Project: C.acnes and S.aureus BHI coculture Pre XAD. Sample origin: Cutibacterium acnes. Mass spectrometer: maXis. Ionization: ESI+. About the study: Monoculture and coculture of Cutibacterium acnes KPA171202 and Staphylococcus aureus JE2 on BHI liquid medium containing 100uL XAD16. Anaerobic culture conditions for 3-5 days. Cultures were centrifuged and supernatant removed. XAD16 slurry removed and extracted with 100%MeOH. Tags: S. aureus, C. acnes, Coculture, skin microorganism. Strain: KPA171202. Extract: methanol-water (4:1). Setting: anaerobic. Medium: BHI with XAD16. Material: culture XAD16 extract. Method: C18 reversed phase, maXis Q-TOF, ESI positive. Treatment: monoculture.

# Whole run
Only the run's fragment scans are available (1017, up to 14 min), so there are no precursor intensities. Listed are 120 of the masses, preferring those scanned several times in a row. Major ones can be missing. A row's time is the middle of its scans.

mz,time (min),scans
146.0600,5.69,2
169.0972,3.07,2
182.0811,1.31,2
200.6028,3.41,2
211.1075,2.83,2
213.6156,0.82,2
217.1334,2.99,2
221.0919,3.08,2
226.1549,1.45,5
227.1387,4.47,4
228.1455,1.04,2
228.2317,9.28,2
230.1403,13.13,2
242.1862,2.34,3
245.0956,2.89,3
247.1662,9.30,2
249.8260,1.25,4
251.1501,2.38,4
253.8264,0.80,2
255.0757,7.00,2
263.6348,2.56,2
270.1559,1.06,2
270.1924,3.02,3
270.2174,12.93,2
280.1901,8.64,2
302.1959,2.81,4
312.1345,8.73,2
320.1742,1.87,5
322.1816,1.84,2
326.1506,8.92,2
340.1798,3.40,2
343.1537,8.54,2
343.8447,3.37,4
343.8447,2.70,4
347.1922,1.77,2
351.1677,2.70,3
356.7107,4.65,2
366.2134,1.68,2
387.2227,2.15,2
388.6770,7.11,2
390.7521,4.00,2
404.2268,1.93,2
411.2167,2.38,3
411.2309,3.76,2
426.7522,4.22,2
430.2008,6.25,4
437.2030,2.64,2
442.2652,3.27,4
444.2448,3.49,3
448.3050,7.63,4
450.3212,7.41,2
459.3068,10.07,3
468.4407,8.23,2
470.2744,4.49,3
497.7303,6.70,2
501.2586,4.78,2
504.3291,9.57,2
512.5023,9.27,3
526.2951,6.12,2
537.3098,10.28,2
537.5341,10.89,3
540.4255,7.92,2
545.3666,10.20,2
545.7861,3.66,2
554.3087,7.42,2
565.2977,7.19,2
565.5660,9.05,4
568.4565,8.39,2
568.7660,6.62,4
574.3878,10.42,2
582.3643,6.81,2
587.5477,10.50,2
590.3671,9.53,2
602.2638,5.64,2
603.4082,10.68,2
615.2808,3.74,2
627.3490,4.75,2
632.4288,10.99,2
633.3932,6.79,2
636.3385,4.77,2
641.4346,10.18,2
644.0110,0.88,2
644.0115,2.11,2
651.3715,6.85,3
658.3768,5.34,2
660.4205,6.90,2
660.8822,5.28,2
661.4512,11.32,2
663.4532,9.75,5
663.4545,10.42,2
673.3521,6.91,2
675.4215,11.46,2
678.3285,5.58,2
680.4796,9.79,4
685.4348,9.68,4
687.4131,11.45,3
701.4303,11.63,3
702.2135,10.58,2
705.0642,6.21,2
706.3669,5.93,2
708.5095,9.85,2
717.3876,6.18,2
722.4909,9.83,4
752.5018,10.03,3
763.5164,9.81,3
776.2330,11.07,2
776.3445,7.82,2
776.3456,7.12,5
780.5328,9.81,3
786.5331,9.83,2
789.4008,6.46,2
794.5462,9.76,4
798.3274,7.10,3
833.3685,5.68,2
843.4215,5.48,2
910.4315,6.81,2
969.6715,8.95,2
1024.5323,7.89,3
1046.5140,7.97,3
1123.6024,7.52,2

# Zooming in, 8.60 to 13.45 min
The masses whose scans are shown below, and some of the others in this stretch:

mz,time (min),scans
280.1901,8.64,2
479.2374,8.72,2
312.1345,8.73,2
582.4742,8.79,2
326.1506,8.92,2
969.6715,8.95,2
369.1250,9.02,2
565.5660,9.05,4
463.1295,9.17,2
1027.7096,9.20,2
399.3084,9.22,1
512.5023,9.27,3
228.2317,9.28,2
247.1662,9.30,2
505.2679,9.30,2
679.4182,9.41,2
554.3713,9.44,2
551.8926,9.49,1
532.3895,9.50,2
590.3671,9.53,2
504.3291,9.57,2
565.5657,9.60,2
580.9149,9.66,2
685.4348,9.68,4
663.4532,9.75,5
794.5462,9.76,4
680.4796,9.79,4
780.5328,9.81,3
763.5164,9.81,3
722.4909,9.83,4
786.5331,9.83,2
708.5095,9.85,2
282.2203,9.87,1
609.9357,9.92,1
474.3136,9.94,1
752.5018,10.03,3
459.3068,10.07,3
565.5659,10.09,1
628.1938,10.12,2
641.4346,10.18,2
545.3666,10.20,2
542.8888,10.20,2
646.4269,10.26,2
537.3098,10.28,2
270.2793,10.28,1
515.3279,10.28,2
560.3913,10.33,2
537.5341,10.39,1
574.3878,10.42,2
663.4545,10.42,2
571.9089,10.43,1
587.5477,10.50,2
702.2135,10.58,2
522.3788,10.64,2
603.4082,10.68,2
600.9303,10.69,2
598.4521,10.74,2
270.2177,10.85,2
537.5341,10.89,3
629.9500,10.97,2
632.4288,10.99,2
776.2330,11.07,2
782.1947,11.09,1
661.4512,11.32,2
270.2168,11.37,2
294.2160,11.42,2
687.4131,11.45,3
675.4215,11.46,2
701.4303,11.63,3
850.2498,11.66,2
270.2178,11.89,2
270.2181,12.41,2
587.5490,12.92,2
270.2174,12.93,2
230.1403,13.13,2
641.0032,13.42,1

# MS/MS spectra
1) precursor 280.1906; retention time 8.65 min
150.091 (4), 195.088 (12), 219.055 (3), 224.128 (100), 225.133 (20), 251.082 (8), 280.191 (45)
C16H26NO3+; most likely C16H25NO3 as [M+H]+. No structure assigned.
Assigned peaks:
150.091 C9H12NO+
195.088 C10H13NO3+•
224.128 C12H18NO3+
280.191 precursor

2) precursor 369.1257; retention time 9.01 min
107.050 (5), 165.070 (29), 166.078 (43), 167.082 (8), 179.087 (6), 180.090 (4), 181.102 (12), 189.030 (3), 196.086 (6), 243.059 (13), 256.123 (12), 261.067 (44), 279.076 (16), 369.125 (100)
Putatively Tris(4-methylphenyl) phosphate (C21H21O4P, [M+H]+): Cc1ccc(OP(=O)(Oc2ccc(C)cc2)Oc2ccc(C)cc2)cc1 Alternative with the same formula: Tri-m-Tolyl Phosphate (Cc1cccc(OP(=O)(Oc2cccc(C)c2)Oc2cccc(C)c2)c1).
Assigned peaks:
165.070 C13H9+
166.078 C13H10+•
181.102 C14H13+
261.067 C14H14O3P+
369.125 precursor

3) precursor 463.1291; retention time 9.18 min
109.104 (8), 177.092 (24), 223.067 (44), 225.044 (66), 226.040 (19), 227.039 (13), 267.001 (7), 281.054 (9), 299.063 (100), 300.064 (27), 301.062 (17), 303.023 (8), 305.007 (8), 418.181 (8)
Likely siloxane background ion.

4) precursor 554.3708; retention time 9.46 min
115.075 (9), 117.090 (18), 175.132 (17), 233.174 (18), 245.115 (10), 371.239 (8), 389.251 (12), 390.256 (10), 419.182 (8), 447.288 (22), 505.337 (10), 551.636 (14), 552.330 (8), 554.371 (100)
Small ions: 117.090 C6H13O2+, 115.075 C6H11O2+. Formula: undetermined. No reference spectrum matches.

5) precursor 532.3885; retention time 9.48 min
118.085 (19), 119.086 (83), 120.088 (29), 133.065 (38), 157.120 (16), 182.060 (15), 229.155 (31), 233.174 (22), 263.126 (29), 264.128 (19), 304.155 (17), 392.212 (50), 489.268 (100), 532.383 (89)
Small ions: 119.086 C9H11+. Formula: undetermined. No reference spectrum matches.

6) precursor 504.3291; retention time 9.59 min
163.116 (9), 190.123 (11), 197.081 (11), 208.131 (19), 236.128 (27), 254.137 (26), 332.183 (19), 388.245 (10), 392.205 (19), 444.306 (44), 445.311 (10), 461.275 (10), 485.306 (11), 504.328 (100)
Tentative composition C27H47NNaO6+.

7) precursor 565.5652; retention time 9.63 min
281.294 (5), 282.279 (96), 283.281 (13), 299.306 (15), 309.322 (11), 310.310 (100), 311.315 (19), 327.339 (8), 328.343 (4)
[M+H]+ of C36H72N2O2; probably N-[2-(hexadecanoylamino)ethyl]octadecanamide, CCCCCCCCCCCCCCCCCC(=O)NCCNC(=O)CCCCCCCCCCCCCCC or a near isomer. A better scan would help confirm this.
Assigned peaks:
281.294 C18H37N2+
282.279 C18H36NO+
299.306 C18H39N2O+
310.310 C20H40NO+

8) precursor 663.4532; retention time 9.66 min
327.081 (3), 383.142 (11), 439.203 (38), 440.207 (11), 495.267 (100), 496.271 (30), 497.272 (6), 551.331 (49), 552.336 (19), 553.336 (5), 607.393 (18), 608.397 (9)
Tris(2,4-di-tert-butylphenyl)phosphate, C42H63O4P, [M+H]+, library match (level 2). SMILES CC(C)(C)c1ccc(OP(=O)(Oc2ccc(C(C)(C)C)cc2C(C)(C)C)Oc2ccc(C(C)(C)C)cc2C(C)(C)C)c(C(C)(C)C)c1.
Assigned peaks:
383.142 C22H24O4P+
439.203 C26H32O4P+
495.267 C30H40O4P+
607.393 C38H56O4P+

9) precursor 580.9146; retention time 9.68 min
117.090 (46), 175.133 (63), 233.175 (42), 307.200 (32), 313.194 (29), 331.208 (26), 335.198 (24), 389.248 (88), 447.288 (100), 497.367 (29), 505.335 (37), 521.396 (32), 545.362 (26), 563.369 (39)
Small ions: 117.090 C6H13O2+. Formula: undetermined. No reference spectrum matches.

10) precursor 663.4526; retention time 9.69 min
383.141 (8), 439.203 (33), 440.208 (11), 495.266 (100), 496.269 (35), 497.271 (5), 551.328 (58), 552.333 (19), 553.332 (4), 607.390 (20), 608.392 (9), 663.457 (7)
[M+H]+, C42H63O4P, CC(C)(C)c1ccc(OP(=O)(Oc2ccc(C(C)(C)C)cc2C(C)(C)C)Oc2ccc(C(C)(C)C)cc2C(C)(C)C)c(C(C)(C)C)c1, Tris(2,4-di-tert-butylphenyl)phosphate [level 2]. (Organic acids and derivatives / Organic phosphoric acids and derivatives).
Assigned peaks:
383.141 C22H24O4P+
439.203 C26H32O4P+
495.266 C30H40O4P+
551.328 C34H48O4P+
607.390 C38H56O4P+
663.457 precursor

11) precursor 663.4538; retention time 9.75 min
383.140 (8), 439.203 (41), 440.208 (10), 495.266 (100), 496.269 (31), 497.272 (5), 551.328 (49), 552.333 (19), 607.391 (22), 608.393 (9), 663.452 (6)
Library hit: Tris(2,4-di-tert-butylphenyl)phosphate; C42H63O4P; [M+H]+; CC(C)(C)c1ccc(OP(=O)(Oc2ccc(C(C)(C)C)cc2C(C)(C)C)Oc2ccc(C(C)(C)C)cc2C(C)(C)C)c(C(C)(C)C)c1. Isomers are not excluded.
Assigned peaks:
383.140 C22H24O4P+
439.203 C26H32O4P+
495.266 C30H40O4P+
551.328 C34H48O4P+
607.391 C38H56O4P+
663.452 precursor

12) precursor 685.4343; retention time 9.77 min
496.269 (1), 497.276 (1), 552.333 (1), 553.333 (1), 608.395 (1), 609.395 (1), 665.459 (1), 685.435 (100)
Appears at about the same time as scan 8, and together they fit one molecule, C42H63O4P, as [M+H]+ there and [M+Na]+ here. The ion is then C42H63NaO4P+.

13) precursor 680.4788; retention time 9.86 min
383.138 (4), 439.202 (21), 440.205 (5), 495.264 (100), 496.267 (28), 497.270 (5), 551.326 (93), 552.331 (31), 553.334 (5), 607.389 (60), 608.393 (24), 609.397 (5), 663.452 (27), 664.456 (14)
Comes out with scan 8, and together they fit one molecule, C42H63O4P, as [M+H]+ there and [M+NH4]+ here. That would make the ion C42H67NO4P+.

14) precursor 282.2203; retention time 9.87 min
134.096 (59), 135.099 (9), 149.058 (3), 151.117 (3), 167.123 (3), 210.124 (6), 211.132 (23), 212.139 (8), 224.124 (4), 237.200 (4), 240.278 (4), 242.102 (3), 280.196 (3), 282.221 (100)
C20H28N+; most likely C20H27N as [M+H]+. No structure assigned. A better scan would help confirm this.
Chance of each structure for C20H27N [M+H]+:
N-phenyl-4-(2,4,4-trimethylpentan-2-yl)aniline, CC(C)(C)CC(C)(C)c1ccc(Nc2ccccc2)cc1 (17%)
DBDPA, CC(C)(C)c1ccc(Nc2ccc(C(C)(C)C)cc2)cc1 (13%)
N-butan-2-yl-2,4,6-trimethyl-N-(4-methylphenyl)aniline, CCC(C)N(c1ccc(C)cc1)c1c(C)cc(C)cc1C (4%)
none of these (66%)
Assigned peaks:
134.096 C9H12N+
282.221 precursor

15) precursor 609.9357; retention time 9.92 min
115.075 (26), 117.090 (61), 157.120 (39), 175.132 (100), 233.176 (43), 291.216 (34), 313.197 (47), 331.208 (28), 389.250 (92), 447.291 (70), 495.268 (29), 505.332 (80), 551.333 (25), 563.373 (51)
Small ions: 115.075 C6H11O2+. Formula: undetermined. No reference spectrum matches.

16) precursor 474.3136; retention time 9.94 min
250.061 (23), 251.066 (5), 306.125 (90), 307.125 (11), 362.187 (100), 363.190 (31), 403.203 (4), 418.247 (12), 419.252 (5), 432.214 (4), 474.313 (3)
Tentative composition C28H45NO3P+. A better scan would help confirm this.
Chance of each structure for C28H44NO3P [M+H]+:
CC(C)(C)c1ccc(OP(N)(=O)Oc2ccc(C(C)(C)C)cc2C(C)(C)C)c(C(C)(C)C)c1 (in silico) (11%)
none of these (89%)
Assigned peaks:
306.125 C16H21NO3P+
362.187 C20H29NO3P+
474.313 precursor

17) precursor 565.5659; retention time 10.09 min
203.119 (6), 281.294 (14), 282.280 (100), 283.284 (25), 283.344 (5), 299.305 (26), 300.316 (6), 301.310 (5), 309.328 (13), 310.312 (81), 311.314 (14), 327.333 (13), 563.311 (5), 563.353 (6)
Composition C36H73N2O2+; not identified further. A better scan would help confirm this.

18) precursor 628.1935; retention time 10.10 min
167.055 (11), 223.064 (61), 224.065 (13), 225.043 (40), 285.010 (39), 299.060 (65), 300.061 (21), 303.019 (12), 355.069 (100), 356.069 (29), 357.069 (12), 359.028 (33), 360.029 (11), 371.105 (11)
Likely siloxane background ion.

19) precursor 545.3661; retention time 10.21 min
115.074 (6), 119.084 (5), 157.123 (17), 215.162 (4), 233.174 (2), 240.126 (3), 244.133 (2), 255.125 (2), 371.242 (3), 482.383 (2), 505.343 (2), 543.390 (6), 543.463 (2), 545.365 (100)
Tentative composition C27H54NaO9+. Another ion of the same compound would help confirm this.

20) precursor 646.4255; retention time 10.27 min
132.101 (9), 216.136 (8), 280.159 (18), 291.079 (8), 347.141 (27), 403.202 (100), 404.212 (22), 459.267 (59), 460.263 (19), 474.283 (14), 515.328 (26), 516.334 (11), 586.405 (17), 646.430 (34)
Tentative composition C35H61NNaO8+. A better scan would help confirm this. Some main peaks are unassigned, so the spectrum may be mixed.

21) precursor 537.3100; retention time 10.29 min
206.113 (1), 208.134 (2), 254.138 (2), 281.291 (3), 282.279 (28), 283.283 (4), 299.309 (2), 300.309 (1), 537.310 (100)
Tentative composition C31H47NaO4P+. Another ion of the same compound would help confirm this.

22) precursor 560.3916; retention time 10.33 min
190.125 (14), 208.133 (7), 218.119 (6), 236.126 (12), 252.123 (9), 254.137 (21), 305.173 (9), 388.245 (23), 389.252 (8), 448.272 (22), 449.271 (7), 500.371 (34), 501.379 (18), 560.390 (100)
C31H55NNaO6+; most likely C31H55NO6 as [M+Na]+. No structure assigned.
Assigned peaks:
208.133 C12H18NO2+
236.126 C11H19NNaO3+
252.123 C13H18NO4+
254.137 C11H21NNaO4+
305.173 C16H26NaO4+
388.245 C21H35NNaO4+
500.371 C29H51NNaO4+
501.379 C29H52NNaO4+•
560.390 precursor

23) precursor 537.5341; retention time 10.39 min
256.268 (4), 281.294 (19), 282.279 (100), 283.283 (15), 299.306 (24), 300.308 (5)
[M+H]+ of C34H68N2O2; a weak lead is N-[2-(hexadecanoylamino)ethyl]hexadecanamide, CCCCCCCCCCCCCCCC(=O)NCCNC(=O)CCCCCCCCCCCCCCC or something close to it. A better scan would help confirm this.
Assigned peaks:
282.279 C18H36NO+
299.306 C18H39N2O+

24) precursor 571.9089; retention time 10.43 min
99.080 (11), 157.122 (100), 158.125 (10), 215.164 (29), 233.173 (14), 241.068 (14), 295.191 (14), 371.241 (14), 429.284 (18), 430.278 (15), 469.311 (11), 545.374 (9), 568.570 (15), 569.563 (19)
Small ions: 157.122 C9H17O2+, 99.080 C6H11O+. Formula: undetermined. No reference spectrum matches.

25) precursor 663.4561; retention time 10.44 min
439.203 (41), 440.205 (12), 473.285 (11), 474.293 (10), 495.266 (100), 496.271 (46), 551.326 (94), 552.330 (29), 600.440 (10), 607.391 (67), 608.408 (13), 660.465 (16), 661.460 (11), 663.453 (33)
Likely Tris(2,4-di-tert-butylphenyl)phosphate, CC(C)(C)c1ccc(OP(=O)(Oc2ccc(C(C)(C)C)cc2C(C)(C)C)Oc2ccc(C(C)(C)C)cc2C(C)(C)C)c(C(C)(C)C)c1 (C42H63O4P, [M+H]+).

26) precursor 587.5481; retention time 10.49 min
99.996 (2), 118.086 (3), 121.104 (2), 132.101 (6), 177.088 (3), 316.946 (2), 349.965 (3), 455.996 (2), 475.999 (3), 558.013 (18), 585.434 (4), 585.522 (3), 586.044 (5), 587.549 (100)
Composition C36H72N2NaO2+; not identified further. Another ion of the same compound would help confirm this.

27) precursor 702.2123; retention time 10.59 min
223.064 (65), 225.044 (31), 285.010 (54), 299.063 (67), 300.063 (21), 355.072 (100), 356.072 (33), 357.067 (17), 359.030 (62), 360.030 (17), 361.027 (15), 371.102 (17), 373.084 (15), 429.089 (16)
Likely siloxane background ion.

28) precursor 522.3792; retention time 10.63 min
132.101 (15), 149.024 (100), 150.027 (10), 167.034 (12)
Tentative composition C30H52NO6+.
Assigned peaks:
132.101 C6H14NO2+
149.024 C8H5O3+
167.034 C8H7O4+

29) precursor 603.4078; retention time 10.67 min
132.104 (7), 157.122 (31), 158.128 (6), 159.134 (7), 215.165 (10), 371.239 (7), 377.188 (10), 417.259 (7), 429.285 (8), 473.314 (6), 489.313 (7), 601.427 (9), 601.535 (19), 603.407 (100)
Tentative composition C30H60NaO10+. A better scan would help confirm this.

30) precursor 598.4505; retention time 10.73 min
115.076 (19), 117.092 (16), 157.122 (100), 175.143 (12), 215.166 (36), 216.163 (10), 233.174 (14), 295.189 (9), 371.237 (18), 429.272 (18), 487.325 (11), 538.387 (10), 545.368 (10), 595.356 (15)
Tentative composition C30H64NO10+. Another ion of the same compound would help confirm this.
Assigned peaks:
115.076 C6H11O2+
157.122 C9H17O2+
215.166 C15H21N+•
295.189 C17H27O4+

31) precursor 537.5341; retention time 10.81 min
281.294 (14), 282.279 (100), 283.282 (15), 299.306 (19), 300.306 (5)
[M+H]+ of C34H68N2O2; a weak lead is N-[2-(hexadecanoylamino)ethyl]hexadecanamide, CCCCCCCCCCCCCCCC(=O)NCCNC(=O)CCCCCCCCCCCCCCC or something close to it. Likely class: Fatty Acyls.
Assigned peaks:
281.294 C18H37N2+
282.279 C18H36NO+
299.306 C18H39N2O+

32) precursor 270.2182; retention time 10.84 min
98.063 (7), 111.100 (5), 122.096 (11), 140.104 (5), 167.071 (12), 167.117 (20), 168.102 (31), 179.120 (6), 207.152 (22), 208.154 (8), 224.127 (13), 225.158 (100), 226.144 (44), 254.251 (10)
Composition C14H28N3O2+; not identified further. A better scan would help confirm this.

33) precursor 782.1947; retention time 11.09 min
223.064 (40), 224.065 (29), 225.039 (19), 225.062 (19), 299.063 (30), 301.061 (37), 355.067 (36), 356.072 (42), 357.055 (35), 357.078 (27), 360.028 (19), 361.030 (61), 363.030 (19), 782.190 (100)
Formula: undetermined. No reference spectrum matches.

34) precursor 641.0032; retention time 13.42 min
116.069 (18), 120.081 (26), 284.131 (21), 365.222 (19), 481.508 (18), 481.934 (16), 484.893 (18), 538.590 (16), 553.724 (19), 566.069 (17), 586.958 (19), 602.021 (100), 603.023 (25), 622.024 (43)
Small ions: 120.081 C8H10N+. Possible markers: 120.081 (phenylalanine immonium). Formula: undetermined. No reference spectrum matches.

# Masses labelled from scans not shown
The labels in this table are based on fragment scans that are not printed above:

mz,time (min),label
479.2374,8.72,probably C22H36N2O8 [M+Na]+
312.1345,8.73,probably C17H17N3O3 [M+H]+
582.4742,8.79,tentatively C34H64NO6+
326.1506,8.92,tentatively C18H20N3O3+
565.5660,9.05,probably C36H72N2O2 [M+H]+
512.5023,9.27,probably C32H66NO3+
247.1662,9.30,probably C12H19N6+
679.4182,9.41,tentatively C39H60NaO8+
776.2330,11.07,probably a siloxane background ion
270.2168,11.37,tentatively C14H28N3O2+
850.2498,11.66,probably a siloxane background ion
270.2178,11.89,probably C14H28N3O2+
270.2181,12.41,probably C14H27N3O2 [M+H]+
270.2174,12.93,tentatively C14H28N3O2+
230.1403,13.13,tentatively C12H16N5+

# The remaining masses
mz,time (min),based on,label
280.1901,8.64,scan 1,probably C16H25NO3 [M+H]+
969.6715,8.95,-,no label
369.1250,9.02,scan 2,"putatively Tris(4-methylphenyl) phosphate or an isomer, C21H21O4P [M+H]+, usually a lab contaminant"
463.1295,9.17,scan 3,probably a siloxane background ion
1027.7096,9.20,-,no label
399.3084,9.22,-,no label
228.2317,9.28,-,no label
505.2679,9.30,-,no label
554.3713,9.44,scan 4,no label
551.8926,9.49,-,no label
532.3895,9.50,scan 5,no label
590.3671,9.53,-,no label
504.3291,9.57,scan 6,tentatively C27H47NNaO6+
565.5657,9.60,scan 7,"likely N-[2-(hexadecanoylamino)ethyl]octadecanamide or an isomer, C36H72N2O2 [M+H]+, usually a lab contaminant"
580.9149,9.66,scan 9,no label
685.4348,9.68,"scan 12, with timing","probably [M+Na]+ of the molecule that gives 663.4532 (putatively Tris(2,4-di-tert-butylphenyl)phosphate), usually a lab contaminant"
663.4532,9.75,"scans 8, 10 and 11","putatively Tris(2,4-di-tert-butylphenyl)phosphate, C42H63O4P [M+H]+, usually a lab contaminant"
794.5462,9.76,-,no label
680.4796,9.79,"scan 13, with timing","probably [M+NH4]+ of the molecule that gives 663.4532 (putatively Tris(2,4-di-tert-butylphenyl)phosphate), usually a lab contaminant"
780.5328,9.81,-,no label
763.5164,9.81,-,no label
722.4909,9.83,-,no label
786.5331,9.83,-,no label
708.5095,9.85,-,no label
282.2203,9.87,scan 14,probably C20H27N [M+H]+
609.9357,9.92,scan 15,no label
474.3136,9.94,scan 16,tentatively C28H45NO3P+
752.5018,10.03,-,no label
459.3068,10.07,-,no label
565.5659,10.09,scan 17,probably C36H73N2O2+
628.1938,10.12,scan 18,probably a siloxane background ion
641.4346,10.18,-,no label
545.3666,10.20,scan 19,tentatively C27H54NaO9+
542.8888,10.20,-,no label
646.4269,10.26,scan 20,tentatively C35H61NNaO8+ (the spectrum may be mixed)
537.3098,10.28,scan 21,tentatively C31H47NaO4P+
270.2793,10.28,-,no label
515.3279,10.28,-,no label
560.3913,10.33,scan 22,probably C31H55NO6 [M+Na]+
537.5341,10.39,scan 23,"tentatively N-[2-(hexadecanoylamino)ethyl]hexadecanamide or an isomer, C34H68N2O2 [M+H]+, usually a lab contaminant"
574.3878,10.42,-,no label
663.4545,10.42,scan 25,"likely Tris(2,4-di-tert-butylphenyl)phosphate, C42H63O4P [M+H]+, usually a lab contaminant"
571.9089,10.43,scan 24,no label
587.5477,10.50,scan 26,probably C36H72N2NaO2+
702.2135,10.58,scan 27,probably a siloxane background ion
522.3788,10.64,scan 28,tentatively C30H52NO6+
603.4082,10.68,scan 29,tentatively C30H60NaO10+
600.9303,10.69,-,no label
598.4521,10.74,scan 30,tentatively C30H64NO10+
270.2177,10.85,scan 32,probably C14H28N3O2+
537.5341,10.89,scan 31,"tentatively N-[2-(hexadecanoylamino)ethyl]hexadecanamide or an isomer, C34H68N2O2 [M+H]+, usually a lab contaminant"
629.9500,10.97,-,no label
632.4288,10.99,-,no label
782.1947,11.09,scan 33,no label
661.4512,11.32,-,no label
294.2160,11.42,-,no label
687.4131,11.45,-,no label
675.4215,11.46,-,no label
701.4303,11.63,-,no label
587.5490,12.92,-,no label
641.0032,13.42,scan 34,no label

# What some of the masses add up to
- At 9.75 min, 3 masses probably come from one molecule, putatively Tris(2,4-di-tert-butylphenyl)phosphate (C42H63O4P), usually a lab contaminant: 663.4532 [M+H]+, 685.4348 [M+Na]+ and 680.4796 [M+NH4]+.